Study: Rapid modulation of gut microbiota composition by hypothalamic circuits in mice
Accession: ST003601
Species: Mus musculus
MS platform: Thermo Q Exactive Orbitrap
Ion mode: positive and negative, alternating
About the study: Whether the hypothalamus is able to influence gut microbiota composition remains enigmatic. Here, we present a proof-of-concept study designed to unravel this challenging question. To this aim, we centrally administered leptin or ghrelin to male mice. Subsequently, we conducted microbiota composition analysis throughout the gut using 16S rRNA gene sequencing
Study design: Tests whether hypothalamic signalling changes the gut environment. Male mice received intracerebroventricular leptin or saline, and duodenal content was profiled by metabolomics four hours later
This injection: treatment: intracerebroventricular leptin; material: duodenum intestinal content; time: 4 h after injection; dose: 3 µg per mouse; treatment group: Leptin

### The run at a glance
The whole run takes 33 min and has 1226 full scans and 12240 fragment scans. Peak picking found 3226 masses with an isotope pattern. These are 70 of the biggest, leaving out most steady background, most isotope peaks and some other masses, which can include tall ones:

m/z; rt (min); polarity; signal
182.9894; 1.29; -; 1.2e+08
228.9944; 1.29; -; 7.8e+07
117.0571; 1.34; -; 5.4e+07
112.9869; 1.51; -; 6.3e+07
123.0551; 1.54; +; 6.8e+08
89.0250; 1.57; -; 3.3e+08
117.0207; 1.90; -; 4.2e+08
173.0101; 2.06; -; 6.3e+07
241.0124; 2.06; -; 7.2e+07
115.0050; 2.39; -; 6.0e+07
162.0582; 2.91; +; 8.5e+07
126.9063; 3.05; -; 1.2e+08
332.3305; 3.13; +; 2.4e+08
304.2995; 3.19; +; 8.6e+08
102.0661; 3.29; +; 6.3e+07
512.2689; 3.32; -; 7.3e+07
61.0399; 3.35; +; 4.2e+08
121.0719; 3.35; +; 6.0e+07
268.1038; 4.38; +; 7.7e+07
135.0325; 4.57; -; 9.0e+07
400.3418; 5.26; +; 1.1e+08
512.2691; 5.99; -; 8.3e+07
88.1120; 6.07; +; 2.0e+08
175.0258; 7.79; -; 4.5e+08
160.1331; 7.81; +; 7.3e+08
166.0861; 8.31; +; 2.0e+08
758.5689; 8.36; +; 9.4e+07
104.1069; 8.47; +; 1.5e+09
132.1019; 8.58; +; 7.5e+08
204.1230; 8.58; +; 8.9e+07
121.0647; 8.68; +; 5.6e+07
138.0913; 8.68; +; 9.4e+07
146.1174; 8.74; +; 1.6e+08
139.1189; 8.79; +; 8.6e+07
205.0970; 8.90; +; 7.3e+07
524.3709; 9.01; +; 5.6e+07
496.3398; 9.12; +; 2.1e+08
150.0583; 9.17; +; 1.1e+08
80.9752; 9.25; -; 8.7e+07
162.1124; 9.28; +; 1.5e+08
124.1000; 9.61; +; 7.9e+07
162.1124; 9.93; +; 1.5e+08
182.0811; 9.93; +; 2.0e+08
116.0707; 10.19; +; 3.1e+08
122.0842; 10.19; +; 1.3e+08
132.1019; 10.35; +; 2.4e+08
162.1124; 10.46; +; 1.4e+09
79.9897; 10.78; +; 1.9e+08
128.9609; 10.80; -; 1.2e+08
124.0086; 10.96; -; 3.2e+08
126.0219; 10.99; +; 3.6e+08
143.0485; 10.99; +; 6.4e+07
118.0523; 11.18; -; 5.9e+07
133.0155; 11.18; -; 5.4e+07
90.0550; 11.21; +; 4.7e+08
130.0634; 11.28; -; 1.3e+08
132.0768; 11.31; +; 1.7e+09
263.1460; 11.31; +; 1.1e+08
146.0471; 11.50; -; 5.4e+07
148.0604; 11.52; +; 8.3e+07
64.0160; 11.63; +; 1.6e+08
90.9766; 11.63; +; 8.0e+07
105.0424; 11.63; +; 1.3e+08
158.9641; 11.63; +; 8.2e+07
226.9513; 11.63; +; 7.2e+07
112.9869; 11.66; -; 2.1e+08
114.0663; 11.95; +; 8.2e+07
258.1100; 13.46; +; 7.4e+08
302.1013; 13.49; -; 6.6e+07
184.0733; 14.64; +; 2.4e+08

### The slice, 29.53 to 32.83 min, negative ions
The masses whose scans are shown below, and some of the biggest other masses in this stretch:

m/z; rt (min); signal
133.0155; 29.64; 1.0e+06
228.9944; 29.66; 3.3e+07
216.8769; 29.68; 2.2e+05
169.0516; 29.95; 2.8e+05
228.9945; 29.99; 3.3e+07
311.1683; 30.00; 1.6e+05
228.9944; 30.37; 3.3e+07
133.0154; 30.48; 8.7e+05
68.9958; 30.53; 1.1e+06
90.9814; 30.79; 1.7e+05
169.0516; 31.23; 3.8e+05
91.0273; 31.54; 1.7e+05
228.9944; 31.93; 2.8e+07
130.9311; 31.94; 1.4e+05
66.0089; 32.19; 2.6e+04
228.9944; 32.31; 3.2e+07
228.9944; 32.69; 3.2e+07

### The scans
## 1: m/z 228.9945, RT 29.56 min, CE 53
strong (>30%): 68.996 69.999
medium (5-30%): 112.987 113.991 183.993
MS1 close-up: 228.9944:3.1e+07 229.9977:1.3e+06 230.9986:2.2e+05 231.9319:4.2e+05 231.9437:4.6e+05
Best ion formula, uncertain: C4H3F6O4-. A better scan would help confirm this. Confidence 0.80.
Annotated peaks:
m/z 68.996 CF3-

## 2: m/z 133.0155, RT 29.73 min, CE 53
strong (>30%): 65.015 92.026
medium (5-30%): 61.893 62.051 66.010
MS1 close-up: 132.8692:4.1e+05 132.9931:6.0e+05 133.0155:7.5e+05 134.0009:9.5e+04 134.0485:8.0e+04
Best ion formula, uncertain: C5HN4O-. Much of the strong signal is not assigned to this ion. The spectrum may be mixed.

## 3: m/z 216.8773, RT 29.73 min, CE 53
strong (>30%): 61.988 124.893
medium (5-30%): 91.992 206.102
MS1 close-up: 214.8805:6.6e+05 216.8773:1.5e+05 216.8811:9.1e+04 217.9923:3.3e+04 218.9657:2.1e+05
Reads as inorganic or metal-containing ion. Confidence 0.80.

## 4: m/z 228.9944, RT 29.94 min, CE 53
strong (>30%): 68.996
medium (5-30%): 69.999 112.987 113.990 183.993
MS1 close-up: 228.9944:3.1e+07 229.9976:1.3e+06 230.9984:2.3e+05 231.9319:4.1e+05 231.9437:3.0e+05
Ion formula C4H3F6O4-; adduct and structure open. Confidence 0.97. Class: Organooxygen compounds. A better scan would help confirm this.
Annotated peaks:
m/z 68.996 CF3-

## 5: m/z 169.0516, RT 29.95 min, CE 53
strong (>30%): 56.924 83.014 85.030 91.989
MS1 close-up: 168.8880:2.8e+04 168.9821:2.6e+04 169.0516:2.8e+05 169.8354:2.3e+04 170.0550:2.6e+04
Best ion formula, uncertain: C8H9O4-. Confidence 0.57.
Annotated peaks:
m/z 85.030 C4H5O2- (loss of C4H4O2)
m/z 83.014 C4H3O2- (loss of C4H6O2)

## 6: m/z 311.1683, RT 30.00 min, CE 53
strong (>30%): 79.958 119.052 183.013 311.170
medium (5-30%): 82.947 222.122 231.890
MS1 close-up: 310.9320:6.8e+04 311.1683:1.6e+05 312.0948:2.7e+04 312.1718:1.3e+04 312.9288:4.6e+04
Likely formula C17H28O3S ([M-H]-, ion C17H27O3S-). Confidence 0.96. Class: Benzene and substituted derivatives.
Chance of each structure for C17H28O3S [M-H]-:
C11-LAS, CCCCCCC(CCCC)c1ccc(S(=O)(=O)O)cc1 0.11
4-undecan-3-ylbenzenesulfonic acid, CCCCCCCCC(CC)c1ccc(S(=O)(=O)O)cc1 0.07
4-undecan-6-ylbenzenesulfonic acid, CCCCCC(CCCCC)c1ccc(S(=O)(=O)O)cc1 0.05
4-undecan-4-ylbenzenesulfonic acid, CCCCCCCC(CCC)c1ccc(S(=O)(=O)O)cc1 (in silico) 0.05
not listed 0.72
Annotated peaks:
m/z 311.170 C17H27O3S- precursor
m/z 183.013 C8H7O3S-

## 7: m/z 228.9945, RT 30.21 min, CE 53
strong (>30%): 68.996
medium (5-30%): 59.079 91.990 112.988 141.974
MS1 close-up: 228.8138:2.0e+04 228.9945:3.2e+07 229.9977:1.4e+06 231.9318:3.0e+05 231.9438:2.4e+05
Best ion formula, uncertain: C4H3F6O4-. Confidence 0.52.
Annotated peaks:
m/z 68.996 CF3-

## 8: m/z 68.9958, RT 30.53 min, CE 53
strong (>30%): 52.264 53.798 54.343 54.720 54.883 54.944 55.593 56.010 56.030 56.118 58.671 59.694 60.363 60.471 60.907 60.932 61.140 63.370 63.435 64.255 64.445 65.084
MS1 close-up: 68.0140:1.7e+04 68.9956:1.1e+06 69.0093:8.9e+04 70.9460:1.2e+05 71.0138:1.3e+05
Reads as inorganic or metal-containing ion. Confidence 0.65.

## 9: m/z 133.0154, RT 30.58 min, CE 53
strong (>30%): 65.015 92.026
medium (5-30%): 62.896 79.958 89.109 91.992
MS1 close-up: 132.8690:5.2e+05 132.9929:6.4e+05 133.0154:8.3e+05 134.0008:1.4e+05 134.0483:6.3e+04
Best ion formula, uncertain: C5HN4O-. Much of the strong signal is not assigned to this ion. The spectrum may be mixed.

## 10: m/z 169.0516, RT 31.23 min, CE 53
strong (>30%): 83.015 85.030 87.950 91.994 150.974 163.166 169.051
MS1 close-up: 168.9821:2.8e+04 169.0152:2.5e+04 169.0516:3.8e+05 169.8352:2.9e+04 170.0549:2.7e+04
Best ion formula, uncertain: C8H9O4-.

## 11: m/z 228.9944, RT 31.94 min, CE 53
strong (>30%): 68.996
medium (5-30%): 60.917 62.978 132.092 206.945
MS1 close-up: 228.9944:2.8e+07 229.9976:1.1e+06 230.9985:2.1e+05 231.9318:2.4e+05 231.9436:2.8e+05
Ion formula C4H3F6O4-; adduct and structure open. Confidence 0.97. Class: Organooxygen compounds. A better scan would help confirm this.
Annotated peaks:
m/z 68.996 CF3-

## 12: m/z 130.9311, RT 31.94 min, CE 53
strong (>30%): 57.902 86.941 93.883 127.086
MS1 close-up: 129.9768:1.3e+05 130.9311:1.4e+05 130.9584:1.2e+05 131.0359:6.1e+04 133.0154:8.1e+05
Reads as inorganic or metal-containing ion. Confidence 0.65. The spectrum may be mixed.

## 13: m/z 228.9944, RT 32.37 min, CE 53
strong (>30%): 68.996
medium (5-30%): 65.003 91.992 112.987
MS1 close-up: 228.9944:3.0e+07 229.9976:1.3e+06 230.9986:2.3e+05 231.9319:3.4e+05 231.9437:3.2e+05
Ion formula C4H3F6O4-; adduct and structure open. Confidence 0.97. Class: Organooxygen compounds. A better scan would help confirm this.
Annotated peaks:
m/z 68.996 CF3-
m/z 65.003 C4HO-

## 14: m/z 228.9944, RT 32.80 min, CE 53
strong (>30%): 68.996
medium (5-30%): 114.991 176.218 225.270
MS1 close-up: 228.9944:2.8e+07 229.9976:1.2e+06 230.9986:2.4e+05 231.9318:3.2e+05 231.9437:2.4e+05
Ion formula C4H3F6O4-; adduct and structure open. Confidence 0.96. Class: Organooxygen compounds. A better scan would help confirm this.
Annotated peaks:
m/z 68.996 CF3-

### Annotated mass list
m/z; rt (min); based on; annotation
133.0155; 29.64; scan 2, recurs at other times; tentatively C5HN4O- (the spectrum may be mixed) (perhaps background, or a peak's tail)
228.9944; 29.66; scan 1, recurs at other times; tentatively C4H3F6O4- (perhaps background, or a peak's tail)
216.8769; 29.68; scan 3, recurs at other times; probably an inorganic or metal-containing ion (perhaps background, or a peak's tail)
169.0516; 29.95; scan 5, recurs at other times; tentatively C8H9O4- (perhaps background, or a peak's tail)
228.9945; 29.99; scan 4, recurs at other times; probably C4H3F6O4- (perhaps background, or a peak's tail)
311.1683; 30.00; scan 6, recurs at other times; probably C17H28O3S [M-H]- (perhaps background, or a peak's tail)
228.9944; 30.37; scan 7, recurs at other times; tentatively C4H3F6O4- (perhaps background, or a peak's tail)
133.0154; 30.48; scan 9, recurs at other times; tentatively C5HN4O- (the spectrum may be mixed) (perhaps background, or a peak's tail)
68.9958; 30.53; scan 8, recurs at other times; probably an inorganic or metal-containing ion (perhaps background, or a peak's tail)
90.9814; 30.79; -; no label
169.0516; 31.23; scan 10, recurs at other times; tentatively C8H9O4- (perhaps background, or a peak's tail)
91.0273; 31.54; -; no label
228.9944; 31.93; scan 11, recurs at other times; probably C4H3F6O4- (perhaps background, or a peak's tail)
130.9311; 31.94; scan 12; probably an inorganic or metal-containing ion
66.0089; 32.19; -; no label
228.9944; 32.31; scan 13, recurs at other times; probably C4H3F6O4- (perhaps background, or a peak's tail)
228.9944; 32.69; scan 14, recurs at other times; probably C4H3F6O4- (perhaps background, or a peak's tail)